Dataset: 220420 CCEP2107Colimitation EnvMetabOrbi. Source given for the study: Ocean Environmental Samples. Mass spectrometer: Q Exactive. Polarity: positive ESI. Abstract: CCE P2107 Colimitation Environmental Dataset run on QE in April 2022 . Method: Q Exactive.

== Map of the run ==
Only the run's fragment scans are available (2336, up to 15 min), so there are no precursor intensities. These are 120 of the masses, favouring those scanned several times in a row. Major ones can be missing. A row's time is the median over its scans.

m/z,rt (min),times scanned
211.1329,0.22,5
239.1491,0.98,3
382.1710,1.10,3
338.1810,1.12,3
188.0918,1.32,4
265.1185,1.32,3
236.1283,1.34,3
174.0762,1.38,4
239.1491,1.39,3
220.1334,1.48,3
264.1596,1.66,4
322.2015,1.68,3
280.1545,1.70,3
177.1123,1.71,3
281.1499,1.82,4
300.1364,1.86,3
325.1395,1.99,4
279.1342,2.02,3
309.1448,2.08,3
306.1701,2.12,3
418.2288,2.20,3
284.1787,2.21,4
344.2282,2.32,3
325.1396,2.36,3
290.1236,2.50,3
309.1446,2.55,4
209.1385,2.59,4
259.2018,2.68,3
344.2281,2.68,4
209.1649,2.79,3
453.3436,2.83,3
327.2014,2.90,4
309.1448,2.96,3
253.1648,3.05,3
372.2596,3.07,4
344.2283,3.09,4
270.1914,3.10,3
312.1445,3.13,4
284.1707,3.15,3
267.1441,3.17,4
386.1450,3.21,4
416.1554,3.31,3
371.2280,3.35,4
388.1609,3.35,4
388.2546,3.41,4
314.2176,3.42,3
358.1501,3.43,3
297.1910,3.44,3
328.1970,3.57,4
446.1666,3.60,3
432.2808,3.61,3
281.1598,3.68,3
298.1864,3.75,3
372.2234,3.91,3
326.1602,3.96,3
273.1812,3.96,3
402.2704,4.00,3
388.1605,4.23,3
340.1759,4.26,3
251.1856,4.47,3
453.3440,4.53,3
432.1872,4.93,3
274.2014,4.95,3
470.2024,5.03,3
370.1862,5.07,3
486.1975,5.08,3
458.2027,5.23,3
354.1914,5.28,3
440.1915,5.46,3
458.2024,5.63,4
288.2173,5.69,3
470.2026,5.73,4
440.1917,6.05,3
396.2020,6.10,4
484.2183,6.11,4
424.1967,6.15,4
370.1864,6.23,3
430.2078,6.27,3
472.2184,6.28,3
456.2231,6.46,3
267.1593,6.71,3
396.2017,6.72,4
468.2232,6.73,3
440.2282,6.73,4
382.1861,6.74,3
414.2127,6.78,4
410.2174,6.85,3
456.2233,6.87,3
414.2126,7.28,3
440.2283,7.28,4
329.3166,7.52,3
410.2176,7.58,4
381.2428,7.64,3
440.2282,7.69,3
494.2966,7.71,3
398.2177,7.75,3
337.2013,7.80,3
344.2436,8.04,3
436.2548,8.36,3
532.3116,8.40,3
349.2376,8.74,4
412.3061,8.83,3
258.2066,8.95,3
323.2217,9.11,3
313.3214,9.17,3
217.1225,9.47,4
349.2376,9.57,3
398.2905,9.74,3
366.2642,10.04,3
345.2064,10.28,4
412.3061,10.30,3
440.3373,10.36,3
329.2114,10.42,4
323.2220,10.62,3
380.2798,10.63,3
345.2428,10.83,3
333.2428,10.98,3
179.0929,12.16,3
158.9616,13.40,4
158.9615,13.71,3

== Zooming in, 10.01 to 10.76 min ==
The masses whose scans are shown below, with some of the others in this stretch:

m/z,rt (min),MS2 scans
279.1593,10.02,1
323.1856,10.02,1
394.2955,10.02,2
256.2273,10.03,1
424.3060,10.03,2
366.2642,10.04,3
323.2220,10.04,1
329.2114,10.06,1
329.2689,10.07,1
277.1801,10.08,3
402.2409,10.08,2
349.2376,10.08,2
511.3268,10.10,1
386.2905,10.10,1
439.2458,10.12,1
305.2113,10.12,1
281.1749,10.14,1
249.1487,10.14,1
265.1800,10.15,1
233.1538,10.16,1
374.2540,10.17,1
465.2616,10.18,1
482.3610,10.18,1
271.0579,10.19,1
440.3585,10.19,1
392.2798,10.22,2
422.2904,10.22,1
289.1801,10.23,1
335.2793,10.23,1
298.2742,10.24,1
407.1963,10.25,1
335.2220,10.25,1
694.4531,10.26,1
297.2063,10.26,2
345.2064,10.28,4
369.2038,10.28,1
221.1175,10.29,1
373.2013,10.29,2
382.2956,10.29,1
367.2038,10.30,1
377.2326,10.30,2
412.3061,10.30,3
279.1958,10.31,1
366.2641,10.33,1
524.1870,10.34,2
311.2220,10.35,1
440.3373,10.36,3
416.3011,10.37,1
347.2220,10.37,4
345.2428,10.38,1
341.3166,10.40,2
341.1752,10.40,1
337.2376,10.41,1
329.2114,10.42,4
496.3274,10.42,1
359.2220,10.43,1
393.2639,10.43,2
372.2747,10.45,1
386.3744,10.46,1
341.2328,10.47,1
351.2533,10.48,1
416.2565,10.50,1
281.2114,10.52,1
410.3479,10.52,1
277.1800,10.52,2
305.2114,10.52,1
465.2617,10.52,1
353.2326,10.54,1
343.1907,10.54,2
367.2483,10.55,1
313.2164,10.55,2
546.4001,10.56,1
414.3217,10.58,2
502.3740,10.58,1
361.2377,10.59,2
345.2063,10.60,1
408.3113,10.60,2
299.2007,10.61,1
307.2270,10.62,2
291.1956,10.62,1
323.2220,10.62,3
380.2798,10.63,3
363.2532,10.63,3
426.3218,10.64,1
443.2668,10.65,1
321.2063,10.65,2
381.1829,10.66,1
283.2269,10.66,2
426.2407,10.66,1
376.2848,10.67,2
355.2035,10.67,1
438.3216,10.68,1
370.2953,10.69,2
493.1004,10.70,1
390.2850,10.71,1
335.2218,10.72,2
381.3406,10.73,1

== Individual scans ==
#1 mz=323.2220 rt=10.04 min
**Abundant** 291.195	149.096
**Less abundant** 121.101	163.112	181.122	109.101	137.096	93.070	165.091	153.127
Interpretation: A weak lead: FA 18:4;O2 methyl ester, C19H30O4, [M+H]+.
Peaks: 93.070: C7H9+ | 109.101: C8H13+ | 121.101: C9H13+ | 137.096: C9H13O+ (loss of C10H18O3) | 149.096: C10H13O+ (loss of C9H18O3) | 153.127: C10H17O+ (loss of C9H14O3) | 163.112: C11H15O+ (loss of C8H16O3) | 165.091: C10H13O2+ (loss of C9H18O2) | 181.122: C11H17O2+ (loss of C8H14O2) | 291.195: C18H27O3+ (loss of CH4O)

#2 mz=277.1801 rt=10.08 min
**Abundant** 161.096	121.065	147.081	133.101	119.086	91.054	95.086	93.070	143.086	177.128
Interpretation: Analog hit: 11-Ketotestosterone | CC12CCC(=O)C=C1CCC1C2C(=O)CC2(C)C(O)CCC12 | [M+H]+ | delta -26.0157 | -C2H2. So [M+H]+ of C17H24O3. The scaffold is a hypothesis.
Peaks: 91.054: C7H7+ (loss of C10H18O3) | 93.070: C7H9+ (loss of C10H16O3) | 95.086: C7H11+ (loss of C10H14O3) | 119.086: C9H11+ (loss of C8H14O3) | 121.065: C8H9O+ (loss of C9H16O2) | 133.101: C10H13+ (loss of C7H12O3) | 143.086: C11H11+ (loss of C6H14O3) | 147.081: C10H11O+ (loss of C7H14O2) | 161.096: C11H13O+ (loss of C6H12O2)

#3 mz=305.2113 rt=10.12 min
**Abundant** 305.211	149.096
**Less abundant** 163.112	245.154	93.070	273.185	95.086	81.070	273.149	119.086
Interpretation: Appears at about the same time as scan 1, and the two masses fit one molecule, C19H30O4, as [M+H]+ there and [M+H-H2O]+ here. That would make the ion C19H29O3+.
Peaks: 81.070: C6H9+ | 93.070: C7H9+ | 95.086: C7H11+ | 119.086: C9H11+ (loss of C10H18O3) | 149.096: C10H13O+ (loss of C9H16O2) | 163.112: C11H15O+ (loss of C8H14O2) | 305.211: precursor

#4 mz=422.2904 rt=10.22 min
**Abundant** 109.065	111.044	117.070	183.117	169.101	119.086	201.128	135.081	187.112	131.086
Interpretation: Composition C24H40NO5+; not identified further.
Peaks: 109.065: C7H9O+ | 111.044: C6H7O2+ | 117.070: C9H9+ | 119.086: C9H11+ | 131.086: C10H11+ | 135.081: C9H11O+ | 169.101: C13H13+ | 183.117: C14H15+ | 187.112: C13H15O+ | 201.128: C14H17O+

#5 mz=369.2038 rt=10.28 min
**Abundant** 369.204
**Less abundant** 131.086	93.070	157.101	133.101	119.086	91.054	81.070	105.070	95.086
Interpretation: Best ion formula, uncertain: C21H30NaO4+.
Peaks: 81.070: C6H9+ | 91.054: C7H7+ | 93.070: C7H9+ | 95.086: C7H11+ | 105.070: C8H9+ | 119.086: C9H11+ | 131.086: C10H11+ | 133.101: C10H13+ | 157.101: C12H13+ | 369.204: precursor

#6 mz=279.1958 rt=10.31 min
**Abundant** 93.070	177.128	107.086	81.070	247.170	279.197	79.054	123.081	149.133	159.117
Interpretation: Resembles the [M+H]+ spectrum of 8-[3-oxo-2-[(E)-pent-2-enyl]cyclopenten-1-yl]octanoic acid (CCC=CCC1=C(CCCCCCCC(=O)O)CCC1=O, m/z 293.2111); the precursor differs by -CH2. That gives C17H26O3 ([M+H]+). Treat the relationship as a lead only.
Peaks: 79.054: C6H7+ | 81.070: C6H9+ (loss of C11H18O3) | 93.070: C7H9+ (loss of C10H18O3) | 107.086: C8H11+ (loss of C9H16O3) | 123.081: C8H11O+ (loss of C9H16O2) | 149.133: C11H17+ (loss of C6H10O3) | 159.117: C12H15+ (loss of C5H12O3) | 177.128: C12H17O+ (loss of C5H10O2) | 279.197: precursor

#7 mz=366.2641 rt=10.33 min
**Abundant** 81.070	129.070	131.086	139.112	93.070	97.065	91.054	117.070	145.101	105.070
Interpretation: Composition C21H36NO4+; not identified further.
Peaks: 81.070: C6H9+ | 91.054: C7H7+ | 93.070: C7H9+ | 97.065: C6H9O+ | 105.070: C8H9+ | 117.070: C9H9+ | 129.070: C10H9+ | 131.086: C10H11+ | 139.112: C9H15O+ | 145.101: C11H13+

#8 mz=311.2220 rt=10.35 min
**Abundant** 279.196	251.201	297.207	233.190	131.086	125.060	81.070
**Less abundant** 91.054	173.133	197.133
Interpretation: Composition C18H31O4+; not identified further.
Peaks: 81.070: C6H9+ | 91.054: C7H7+ | 125.060: C7H9O2+ (loss of C11H22O2) | 131.086: C10H11+ | 197.133: C15H17+ | 233.190: C16H25O+ (loss of C2H6O3) | 251.201: C16H27O2+ (loss of C2H4O2) | 279.196: C17H27O3+ (loss of CH4O) | 297.207: C17H29O4+ (loss of CH2)

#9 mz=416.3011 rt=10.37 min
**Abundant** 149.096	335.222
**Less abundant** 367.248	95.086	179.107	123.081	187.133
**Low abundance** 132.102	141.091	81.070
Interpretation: C22H42NO6+; most likely C22H38O6 as [M+NH4]+. No structure assigned.
Peaks: 81.070: C6H9+ | 95.086: C7H11+ | 123.081: C8H11O+ | 141.091: C8H13O2+ | 149.096: C10H13O+ | 179.107: C11H15O2+ | 187.133: C10H19O3+ | 335.222: C20H31O4+ | 367.248: C21H35O5+

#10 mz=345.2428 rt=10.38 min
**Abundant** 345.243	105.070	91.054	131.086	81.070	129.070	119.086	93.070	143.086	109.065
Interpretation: Composition C22H33O3+; not identified further.
Peaks: 81.070: C6H9+ | 91.054: C7H7+ | 93.070: C7H9+ | 105.070: C8H9+ | 109.065: C7H9O+ | 119.086: C9H11+ | 129.070: C10H9+ | 131.086: C10H11+ | 143.086: C11H11+ | 345.243: precursor

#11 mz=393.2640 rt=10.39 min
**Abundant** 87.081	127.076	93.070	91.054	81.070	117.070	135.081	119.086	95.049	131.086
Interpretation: Composition C23H37O5+; not identified further.
Peaks: 81.070: C6H9+ | 87.081: C5H11O+ | 91.054: C7H7+ | 93.070: C7H9+ | 95.049: C6H7O+ | 117.070: C9H9+ | 119.086: C9H11+ | 127.076: C7H11O2+ | 131.086: C10H11+ | 135.081: C9H11O+

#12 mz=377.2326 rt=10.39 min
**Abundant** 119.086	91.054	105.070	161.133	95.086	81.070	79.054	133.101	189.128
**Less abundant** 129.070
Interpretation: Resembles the [M+H]+ spectrum of 7-hydroxy-1,4a-dimethyl-9-oxo-7-propan-2-yl-2,3,4,4b,5,6,10,10a-octahydrophenanthrene-1-carboxylic acid (CC(C)C1(O)C=C2C(=O)CC3C(C)(C(=O)O)CCCC3(C)C2CC1, m/z 335.2217); the precursor differs by +C2H2O. Ion C22H33O5+, neutral C22H32O5. The link is tentative.
Peaks: 79.054: C6H7+ | 81.070: C6H9+ | 91.054: C7H7+ | 95.086: C7H11+ | 105.070: C8H9+ | 119.086: C9H11+ | 129.070: C10H9+ | 133.101: C10H13+ | 189.128: C13H17O+ (loss of C9H16O4)

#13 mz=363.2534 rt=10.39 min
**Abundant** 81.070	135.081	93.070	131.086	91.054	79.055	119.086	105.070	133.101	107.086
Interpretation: Composition C22H35O4+; not identified further.
Peaks: 79.055: C6H7+ | 81.070: C6H9+ | 91.054: C7H7+ | 93.070: C7H9+ | 105.070: C8H9+ | 107.086: C8H11+ | 119.086: C9H11+ | 131.086: C10H11+ | 133.101: C10H13+ | 135.081: C9H11O+

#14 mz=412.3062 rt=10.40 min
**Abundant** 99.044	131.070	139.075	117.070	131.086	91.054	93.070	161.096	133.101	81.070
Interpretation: Composition C23H42NO5+; not identified further.
Peaks: 81.070: C6H9+ | 91.054: C7H7+ | 93.070: C7H9+ | 99.044: C5H7O2+ | 117.070: C9H9+ | 131.070: C6H11O3+ | 131.086: C10H11+ | 133.101: C10H13+ | 139.075: C8H11O2+ | 161.096: C11H13O+

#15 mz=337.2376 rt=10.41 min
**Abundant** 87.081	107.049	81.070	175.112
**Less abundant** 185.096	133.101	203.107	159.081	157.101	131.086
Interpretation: Composition C20H33O4+; not identified further.
Peaks: 81.070: C6H9+ | 87.081: C5H11O+ | 107.049: C7H7O+ | 131.086: C10H11+ | 133.101: C10H13+ | 157.101: C12H13+ | 159.081: C11H11O+ | 175.112: C12H15O+ (loss of C8H18O3) | 185.096: C13H13O+

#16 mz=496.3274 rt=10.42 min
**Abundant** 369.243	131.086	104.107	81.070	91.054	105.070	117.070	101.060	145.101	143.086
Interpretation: Best ion formula, uncertain: C27H46NO7+.
Peaks: 81.070: C6H9+ | 91.054: C7H7+ | 101.060: C5H9O2+ | 105.070: C8H9+ | 117.070: C9H9+ | 131.086: C10H11+ | 143.086: C11H11+ | 145.101: C11H13+ | 369.243: C24H33O3+

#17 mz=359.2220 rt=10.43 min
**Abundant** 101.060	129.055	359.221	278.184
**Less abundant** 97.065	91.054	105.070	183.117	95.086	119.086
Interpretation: Composition C22H31O4+; not identified further.
Peaks: 91.054: C7H7+ | 95.086: C7H11+ | 97.065: C6H9O+ | 101.060: C5H9O2+ | 105.070: C8H9+ | 119.086: C9H11+ | 129.055: C6H9O3+ | 183.117: C14H15+ (loss of C8H16O4) | 359.221: precursor

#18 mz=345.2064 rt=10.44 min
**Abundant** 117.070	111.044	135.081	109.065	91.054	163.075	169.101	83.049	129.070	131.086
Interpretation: Composition C21H29O4+; not identified further. Possibly formed in the source.
Peaks: 83.049: C5H7O+ | 91.054: C7H7+ | 109.065: C7H9O+ | 111.044: C6H7O2+ | 117.070: C9H9+ | 129.070: C10H9+ | 131.086: C10H11+ | 135.081: C9H11O+ | 163.075: C10H11O2+ (loss of C11H18O2) | 169.101: C13H13+ (loss of C8H16O4)

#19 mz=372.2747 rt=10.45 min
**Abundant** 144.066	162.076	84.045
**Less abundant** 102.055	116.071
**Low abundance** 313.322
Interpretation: C20H38NO5+; most likely C20H37NO5 as [M+H]+. No structure assigned. Likely class: Carboxylic acids and derivatives.
Peaks: 84.045: C4H6NO+ | 102.055: C4H8NO2+ | 116.071: C5H10NO2+ | 144.066: C6H10NO3+ | 162.076: C6H12NO4+
Ranked candidates for C20H37NO5 [M+H]+: 18% 5-methoxy-5-oxo-4-(tetradecanoylamino)pentanoic acid, CCCCCCCCCCCCCC(=O)NC(CCC(=O)O)C(=O)OC | 82% something else

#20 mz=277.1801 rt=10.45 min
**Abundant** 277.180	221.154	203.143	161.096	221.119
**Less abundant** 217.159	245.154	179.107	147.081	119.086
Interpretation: Composition C17H25O3+; not identified further.
Peaks: 119.086: C9H11+ (loss of C8H14O3) | 147.081: C10H11O+ (loss of C7H14O2) | 161.096: C11H13O+ (loss of C6H12O2) | 179.107: C11H15O2+ (loss of C6H10O) | 203.143: C14H19O+ (loss of C3H6O2) | 217.159: C15H21O+ (loss of C2H4O2) | 221.154: C14H21O2+ (loss of C3H4O) | 245.154: C16H21O2+ (loss of CH4O) | 277.180: precursor

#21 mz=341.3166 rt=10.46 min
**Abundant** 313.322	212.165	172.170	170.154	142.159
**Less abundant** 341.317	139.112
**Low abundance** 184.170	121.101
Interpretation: C20H41N2O2+; most likely C20H40N2O2 as [M+H]+. No structure assigned.
Peaks: 121.101: C9H13+ | 139.112: C9H15O+ | 142.159: C9H20N+ (loss of C11H21NO2) | 170.154: C10H20NO+ (loss of C10H21NO) | 172.170: C10H22NO+ (loss of C10H19NO) | 184.170: C11H22NO+ (loss of C9H19NO) | 212.165: C12H22NO2+ (loss of C8H19N) | 313.322: C19H41N2O+ (loss of CO) | 341.317: precursor

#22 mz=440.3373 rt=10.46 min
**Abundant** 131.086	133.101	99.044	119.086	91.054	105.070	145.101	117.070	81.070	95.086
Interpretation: C25H46NO5+; most likely C25H42O5 as [M+NH4]+. No structure assigned.
Peaks: 81.070: C6H9+ | 91.054: C7H7+ | 95.086: C7H11+ | 99.044: C5H7O2+ | 105.070: C8H9+ | 117.070: C9H9+ | 119.086: C9H11+ | 131.086: C10H11+ | 133.101: C10H13+ | 145.101: C11H13+

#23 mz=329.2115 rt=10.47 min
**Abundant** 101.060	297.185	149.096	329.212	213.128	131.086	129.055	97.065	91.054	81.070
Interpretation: Composition C21H29O3+; not identified further.
Peaks: 81.070: C6H9+ | 91.054: C7H7+ | 97.065: C6H9O+ | 101.060: C5H9O2+ | 129.055: C6H9O3+ | 131.086: C10H11+ (loss of C11H18O3) | 149.096: C10H13O+ (loss of C11H16O2) | 213.128: C15H17O+ (loss of C6H12O2) | 297.185: C20H25O2+ (loss of CH4O) | 329.212: precursor

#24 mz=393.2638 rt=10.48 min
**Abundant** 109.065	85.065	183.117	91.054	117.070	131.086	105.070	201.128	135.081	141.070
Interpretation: Composition C23H37O5+; not identified further.
Peaks: 85.065: C5H9O+ | 91.054: C7H7+ | 105.070: C8H9+ | 109.065: C7H9O+ | 117.070: C9H9+ | 131.086: C10H11+ | 135.081: C9H11O+ | 141.070: C11H9+ | 183.117: C14H15+ | 201.128: C14H17O+ (loss of C9H20O4)

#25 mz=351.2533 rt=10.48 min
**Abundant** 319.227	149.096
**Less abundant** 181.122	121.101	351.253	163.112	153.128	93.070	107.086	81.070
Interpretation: C21H35O4+; most likely C21H34O4 as [M+H]+. No structure assigned.
Peaks: 81.070: C6H9+ | 93.070: C7H9+ | 107.086: C8H11+ | 121.101: C9H13+ | 149.096: C10H13O+ | 153.128: C10H17O+ (loss of C11H18O3) | 163.112: C11H15O+ (loss of C10H20O3) | 181.122: C11H17O2+ (loss of C10H18O2) | 319.227: C20H31O3+ (loss of CH4O) | 351.253: precursor

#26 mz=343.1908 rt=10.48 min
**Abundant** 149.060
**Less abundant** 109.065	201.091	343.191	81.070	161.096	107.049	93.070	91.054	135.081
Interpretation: Composition C21H27O4+; not identified further.
Peaks: 81.070: C6H9+ | 91.054: C7H7+ | 93.070: C7H9+ | 107.049: C7H7O+ | 109.065: C7H9O+ | 135.081: C9H11O+ | 149.060: C9H9O2+ (loss of C12H18O2) | 161.096: C11H13O+ (loss of C10H14O3) | 201.091: C13H13O2+ (loss of C8H14O2) | 343.191: precursor

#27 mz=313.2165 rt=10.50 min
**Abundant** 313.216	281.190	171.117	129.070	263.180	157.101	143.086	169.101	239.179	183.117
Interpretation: Composition C21H29O2+; not identified further.
Peaks: 129.070: C10H9+ (loss of C11H20O2) | 143.086: C11H11+ (loss of C10H18O2) | 157.101: C12H13+ (loss of C9H16O2) | 169.101: C13H13+ (loss of C8H16O2) | 171.117: C13H15+ (loss of C8H14O2) | 183.117: C14H15+ (loss of C7H14O2) | 239.179: C18H23+ (loss of C3H6O2) | 263.180: C20H23+ | 281.190: C20H25O+ (loss of CH4O) | 313.216: precursor

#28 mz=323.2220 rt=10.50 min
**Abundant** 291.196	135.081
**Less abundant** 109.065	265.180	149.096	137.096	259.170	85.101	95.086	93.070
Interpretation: C19H31O4+; most likely C19H30O4 as [M+H]+. No structure assigned.
Peaks: 85.101: C6H13+ | 93.070: C7H9+ | 95.086: C7H11+ | 109.065: C7H9O+ | 135.081: C9H11O+ (loss of C10H20O3) | 137.096: C9H13O+ (loss of C10H18O3) | 149.096: C10H13O+ (loss of C9H18O3) | 259.170: C17H23O2+ | 265.180: C16H25O3+ (loss of C3H6O) | 291.196: C18H27O3+ (loss of CH4O)

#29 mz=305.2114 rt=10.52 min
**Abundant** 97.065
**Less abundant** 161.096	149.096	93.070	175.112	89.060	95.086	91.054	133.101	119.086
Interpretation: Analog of 4-Androsten-11beta-ol-3,17-dione (CC12CC(O)C3C(CC=C4CC(=O)CCC43C)C1CCC2=O); mass difference +2.0157, +H2. Likely C19H28O3, observed as [M+H]+. Treat the relationship as a lead only.
Peaks: 91.054: C7H7+ | 93.070: C7H9+ | 95.086: C7H11+ | 97.065: C6H9O+ | 119.086: C9H11+ (loss of C10H18O3) | 133.101: C10H13+ (loss of C9H16O3) | 149.096: C10H13O+ (loss of C9H16O2) | 161.096: C11H13O+ (loss of C8H16O2) | 175.112: C12H15O+ (loss of C7H14O2)

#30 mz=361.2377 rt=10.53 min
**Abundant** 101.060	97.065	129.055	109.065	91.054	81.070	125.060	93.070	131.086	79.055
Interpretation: Composition C22H33O4+; not identified further.
Peaks: 79.055: C6H7+ | 81.070: C6H9+ | 91.054: C7H7+ | 93.070: C7H9+ | 97.065: C6H9O+ | 101.060: C5H9O2+ | 109.065: C7H9O+ | 125.060: C7H9O2+ | 129.055: C6H9O3+ | 131.086: C10H11+

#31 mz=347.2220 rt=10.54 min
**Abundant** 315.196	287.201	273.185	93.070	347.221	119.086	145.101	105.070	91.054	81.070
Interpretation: Composition C21H31O4+; not identified further.
Peaks: 81.070: C6H9+ | 91.054: C7H7+ | 93.070: C7H9+ | 105.070: C8H9+ | 119.086: C9H11+ | 145.101: C11H13+ | 273.185: C18H25O2+ (loss of C3H6O2) | 287.201: C19H27O2+ (loss of C2H4O2) | 315.196: C20H27O3+ (loss of CH4O) | 347.221: precursor

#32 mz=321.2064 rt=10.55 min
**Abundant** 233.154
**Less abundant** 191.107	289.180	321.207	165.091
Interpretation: Composition C19H29O4+; not identified further.
Peaks: 165.091: C10H13O2+ (loss of C9H16O2) | 191.107: C12H15O2+ (loss of C7H14O2) | 233.154: C15H21O2+ (loss of C4H8O2) | 289.180: C18H25O3+ (loss of CH4O) | 321.207: precursor

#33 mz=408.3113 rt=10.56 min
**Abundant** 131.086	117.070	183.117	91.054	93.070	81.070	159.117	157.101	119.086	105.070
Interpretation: Composition C24H42NO4+; not identified further.
Peaks: 81.070: C6H9+ | 91.054: C7H7+ | 93.070: C7H9+ | 105.070: C8H9+ | 117.070: C9H9+ | 119.086: C9H11+ | 131.086: C10H11+ | 157.101: C12H13+ | 159.117: C12H15+ | 183.117: C14H15+

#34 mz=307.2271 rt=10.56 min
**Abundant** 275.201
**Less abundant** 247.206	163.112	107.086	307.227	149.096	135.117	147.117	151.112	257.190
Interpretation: C19H31O3+; most likely C19H30O3 as [M+H]+. No structure assigned.
Peaks: 107.086: C8H11+ | 135.117: C10H15+ (loss of C9H16O3) | 147.117: C11H15+ (loss of C8H16O3) | 149.096: C10H13O+ (loss of C9H18O2) | 151.112: C10H15O+ (loss of C9H16O2) | 163.112: C11H15O+ (loss of C8H16O2) | 247.206: C17H27O+ (loss of C2H4O2) | 257.190: C18H25O+ | 275.201: C18H27O2+ (loss of CH4O) | 307.227: precursor

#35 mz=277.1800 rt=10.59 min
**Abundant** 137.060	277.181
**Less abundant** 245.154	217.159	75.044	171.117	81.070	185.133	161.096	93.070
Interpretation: Composition C17H25O3+; not identified further.
Peaks: 75.044: C3H7O2+ | 81.070: C6H9+ (loss of C11H16O3) | 93.070: C7H9+ (loss of C10H16O3) | 137.060: C8H9O2+ (loss of C9H16O) | 161.096: C11H13O+ (loss of C6H12O2) | 171.117: C13H15+ (loss of C4H10O3) | 185.133: C14H17+ (loss of C3H8O3) | 217.159: C15H21O+ (loss of C2H4O2) | 245.154: C16H21O2+ (loss of CH4O) | 277.181: precursor

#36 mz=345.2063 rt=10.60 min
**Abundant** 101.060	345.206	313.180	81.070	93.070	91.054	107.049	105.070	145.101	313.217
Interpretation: Composition C21H29O4+; not identified further.
Peaks: 81.070: C6H9+ | 91.054: C7H7+ | 93.070: C7H9+ | 101.060: C5H9O2+ | 105.070: C8H9+ | 107.049: C7H7O+ | 145.101: C11H13+ | 313.180: C20H25O3+ (loss of CH4O) | 345.206: precursor

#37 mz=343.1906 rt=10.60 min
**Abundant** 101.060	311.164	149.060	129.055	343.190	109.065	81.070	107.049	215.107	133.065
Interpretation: Composition C21H27O4+; not identified further.
Peaks: 81.070: C6H9+ | 101.060: C5H9O2+ | 107.049: C7H7O+ | 109.065: C7H9O+ | 129.055: C6H9O3+ | 133.065: C9H9O+ | 149.060: C9H9O2+ (loss of C12H18O2) | 215.107: C14H15O2+ (loss of C7H12O2) | 311.164: C20H23O3+ (loss of CH4O) | 343.190: precursor

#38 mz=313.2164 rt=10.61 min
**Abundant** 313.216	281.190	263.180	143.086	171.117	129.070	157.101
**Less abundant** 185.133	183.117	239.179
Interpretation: Composition C21H29O2+; not identified further.
Peaks: 129.070: C10H9+ (loss of C11H20O2) | 143.086: C11H11+ (loss of C10H18O2) | 157.101: C12H13+ (loss of C9H16O2) | 171.117: C13H15+ (loss of C8H14O2) | 183.117: C14H15+ (loss of C7H14O2) | 185.133: C14H17+ (loss of C7H12O2) | 239.179: C18H23+ (loss of C3H6O2) | 263.180: C20H23+ | 281.190: C20H25O+ (loss of CH4O) | 313.216: precursor

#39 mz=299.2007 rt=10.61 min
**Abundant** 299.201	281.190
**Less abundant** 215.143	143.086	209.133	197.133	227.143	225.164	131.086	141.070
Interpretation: Composition C20H27O2+; not identified further.
Peaks: 131.086: C10H11+ (loss of C10H16O2) | 141.070: C11H9+ (loss of C9H18O2) | 143.086: C11H11+ (loss of C9H16O2) | 197.133: C15H17+ (loss of C5H10O2) | 209.133: C16H17+ (loss of C4H10O2) | 215.143: C15H19O+ (loss of C5H8O) | 225.164: C17H21+ (loss of C3H6O2) | 227.143: C16H19O+ (loss of C4H8O) | 281.190: C20H25O+ (loss of H2O) | 299.201: precursor

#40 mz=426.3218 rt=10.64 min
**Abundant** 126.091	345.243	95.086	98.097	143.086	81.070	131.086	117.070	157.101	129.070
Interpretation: Composition C24H44NO5+; not identified further.
Peaks: 81.070: C6H9+ | 95.086: C7H11+ | 117.070: C9H9+ | 129.070: C10H9+ | 131.086: C10H11+ | 143.086: C11H11+ | 157.101: C12H13+ | 345.243: C22H33O3+

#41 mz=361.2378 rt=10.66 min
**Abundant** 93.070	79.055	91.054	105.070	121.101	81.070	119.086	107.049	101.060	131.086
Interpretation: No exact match. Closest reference: 4-Androsten-11beta-ol-3,17-dione, CC12CC(O)C3C(CC=C4CC(=O)CCC43C)C1CCC2=O ([M+H]+ 303.1955), shifted by +58.0419 (+C3H6O). Formula C22H32O4, [M+H]+. The formula is firmer than the structure.
Peaks: 79.055: C6H7+ | 81.070: C6H9+ | 91.054: C7H7+ | 93.070: C7H9+ | 105.070: C8H9+ | 107.049: C7H7O+ | 119.086: C9H11+ | 121.101: C9H13+ | 131.086: C10H11+

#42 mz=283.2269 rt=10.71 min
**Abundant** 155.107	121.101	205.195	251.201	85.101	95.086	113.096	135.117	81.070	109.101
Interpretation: Composition C17H31O3+; not identified further. Likely class: Fatty Acyls.
Peaks: 81.070: C6H9+ | 85.101: C6H13+ (loss of C11H18O3) | 95.086: C7H11+ (loss of C10H20O3) | 109.101: C8H13+ (loss of C9H18O3) | 113.096: C7H13O+ (loss of C10H18O2) | 121.101: C9H13+ (loss of C8H18O3) | 135.117: C10H15+ (loss of C7H16O3) | 155.107: C9H15O2+ (loss of C8H16O) | 205.195: C15H25+ (loss of C2H6O3) | 251.201: C16H27O2+ (loss of CH4O)

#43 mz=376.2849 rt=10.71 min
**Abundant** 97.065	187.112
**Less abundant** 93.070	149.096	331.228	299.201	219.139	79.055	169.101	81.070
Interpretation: Composition C23H38NO3+; not identified further.
Peaks: 79.055: C6H7+ | 81.070: C6H9+ | 93.070: C7H9+ | 97.065: C6H9O+ | 149.096: C10H13O+ | 169.101: C13H13+ | 187.112: C13H15O+ (loss of C10H23NO2) | 219.139: C14H19O2+ (loss of C9H19NO) | 299.201: C20H27O2+ | 331.228: C21H31O3+ (loss of C2H7N)

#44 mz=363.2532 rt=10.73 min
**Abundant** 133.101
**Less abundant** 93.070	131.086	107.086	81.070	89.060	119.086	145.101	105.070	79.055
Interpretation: Composition C22H35O4+; not identified further.
Peaks: 79.055: C6H7+ | 81.070: C6H9+ | 93.070: C7H9+ | 105.070: C8H9+ | 107.086: C8H11+ | 119.086: C9H11+ | 131.086: C10H11+ | 133.101: C10H13+ | 145.101: C11H13+

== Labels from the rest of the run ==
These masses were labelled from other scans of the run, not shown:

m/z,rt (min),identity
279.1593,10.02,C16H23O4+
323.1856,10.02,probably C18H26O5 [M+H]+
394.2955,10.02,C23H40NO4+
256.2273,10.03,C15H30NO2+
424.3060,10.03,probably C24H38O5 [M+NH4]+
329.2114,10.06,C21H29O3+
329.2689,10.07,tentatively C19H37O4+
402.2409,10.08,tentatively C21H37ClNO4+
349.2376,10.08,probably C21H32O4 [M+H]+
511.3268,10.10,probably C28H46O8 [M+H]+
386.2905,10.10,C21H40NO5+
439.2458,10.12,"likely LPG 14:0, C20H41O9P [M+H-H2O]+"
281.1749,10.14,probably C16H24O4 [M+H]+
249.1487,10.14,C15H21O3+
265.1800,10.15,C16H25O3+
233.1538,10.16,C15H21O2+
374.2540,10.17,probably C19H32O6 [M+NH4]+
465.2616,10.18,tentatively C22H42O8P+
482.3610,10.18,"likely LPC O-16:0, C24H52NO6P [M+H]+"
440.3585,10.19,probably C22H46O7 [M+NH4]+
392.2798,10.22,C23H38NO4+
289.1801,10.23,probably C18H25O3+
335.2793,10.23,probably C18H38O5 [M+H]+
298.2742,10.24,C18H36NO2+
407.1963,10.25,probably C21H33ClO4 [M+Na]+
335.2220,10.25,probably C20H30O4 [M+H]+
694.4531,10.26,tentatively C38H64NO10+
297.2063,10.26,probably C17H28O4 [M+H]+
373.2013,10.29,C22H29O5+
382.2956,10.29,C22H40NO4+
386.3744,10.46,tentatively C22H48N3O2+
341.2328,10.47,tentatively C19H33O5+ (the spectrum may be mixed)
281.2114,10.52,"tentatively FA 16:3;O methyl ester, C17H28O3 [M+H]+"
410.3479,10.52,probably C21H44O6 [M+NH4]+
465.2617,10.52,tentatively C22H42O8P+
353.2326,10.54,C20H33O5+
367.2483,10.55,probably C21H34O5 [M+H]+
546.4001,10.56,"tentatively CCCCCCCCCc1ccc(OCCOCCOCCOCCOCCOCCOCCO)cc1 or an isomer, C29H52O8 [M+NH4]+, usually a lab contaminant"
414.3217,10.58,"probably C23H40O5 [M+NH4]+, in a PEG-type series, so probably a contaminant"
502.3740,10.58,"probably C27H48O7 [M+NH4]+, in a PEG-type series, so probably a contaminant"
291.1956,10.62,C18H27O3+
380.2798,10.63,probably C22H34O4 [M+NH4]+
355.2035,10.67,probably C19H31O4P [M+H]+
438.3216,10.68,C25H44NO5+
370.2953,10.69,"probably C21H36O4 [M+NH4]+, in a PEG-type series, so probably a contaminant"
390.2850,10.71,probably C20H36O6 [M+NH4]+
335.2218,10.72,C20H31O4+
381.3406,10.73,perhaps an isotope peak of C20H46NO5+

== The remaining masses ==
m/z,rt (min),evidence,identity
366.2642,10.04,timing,probably [M+NH4]+ of the molecule that gives 349.2376 (C21H32O4)
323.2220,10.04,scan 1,"tentatively FA 18:4;O2 methyl ester, C19H30O4 [M+H]+"
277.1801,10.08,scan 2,probably C17H24O3 [M+H]+
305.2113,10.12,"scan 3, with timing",probably [M+H-H2O]+ of the molecule that gives 323.2220 (tentatively FA 18:4;O2 methyl ester)
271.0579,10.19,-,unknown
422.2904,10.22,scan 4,C24H40NO5+
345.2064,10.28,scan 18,C21H29O4+
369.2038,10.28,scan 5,tentatively C21H30NaO4+
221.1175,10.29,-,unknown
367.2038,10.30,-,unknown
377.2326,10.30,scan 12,probably C22H32O5 [M+H]+
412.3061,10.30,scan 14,C23H42NO5+
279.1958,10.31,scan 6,probably C17H26O3 [M+H]+
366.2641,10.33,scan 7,C21H36NO4+
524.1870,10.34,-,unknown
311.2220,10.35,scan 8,C18H31O4+
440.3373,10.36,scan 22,probably C25H42O5 [M+NH4]+
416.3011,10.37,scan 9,probably C22H38O6 [M+NH4]+
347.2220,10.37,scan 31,C21H31O4+
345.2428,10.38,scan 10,C22H33O3+
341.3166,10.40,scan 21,probably C20H40N2O2 [M+H]+
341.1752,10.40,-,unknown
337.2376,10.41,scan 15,C20H33O4+
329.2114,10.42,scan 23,C21H29O3+
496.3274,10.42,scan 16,tentatively C27H46NO7+
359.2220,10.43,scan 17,C22H31O4+
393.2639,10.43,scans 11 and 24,C23H37O5+
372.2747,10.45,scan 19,probably C20H37NO5 [M+H]+
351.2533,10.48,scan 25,probably C21H34O4 [M+H]+
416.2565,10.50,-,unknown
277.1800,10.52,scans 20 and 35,C17H25O3+
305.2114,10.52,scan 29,probably C19H28O3 [M+H]+
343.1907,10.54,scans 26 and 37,C21H27O4+
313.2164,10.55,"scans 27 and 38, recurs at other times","C21H29O2+ (perhaps background, or a peak's tail)"
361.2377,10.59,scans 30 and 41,probably C22H32O4 [M+H]+
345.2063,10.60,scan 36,C21H29O4+
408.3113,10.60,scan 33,C24H42NO4+
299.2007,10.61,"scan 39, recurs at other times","C20H27O2+ (perhaps background, or a peak's tail)"
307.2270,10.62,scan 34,probably C19H30O3 [M+H]+
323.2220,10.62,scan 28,probably C19H30O4 [M+H]+
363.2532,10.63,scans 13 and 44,C22H35O4+
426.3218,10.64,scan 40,C24H44NO5+
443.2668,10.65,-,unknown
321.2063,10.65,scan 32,C19H29O4+
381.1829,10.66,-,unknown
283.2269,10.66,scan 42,C17H31O3+
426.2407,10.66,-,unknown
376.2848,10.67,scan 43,C23H38NO3+
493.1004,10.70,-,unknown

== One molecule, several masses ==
- At 10.04 min, 2 masses probably come from one molecule, tentatively FA 18:4;O2 methyl ester (C19H30O4): 323.2220 [M+H]+ and 305.2113 [M+H-H2O]+.
- At 10.08 min, 2 masses probably come from one molecule, C21H32O4: 349.2376 [M+H]+ and 366.2642 [M+NH4]+.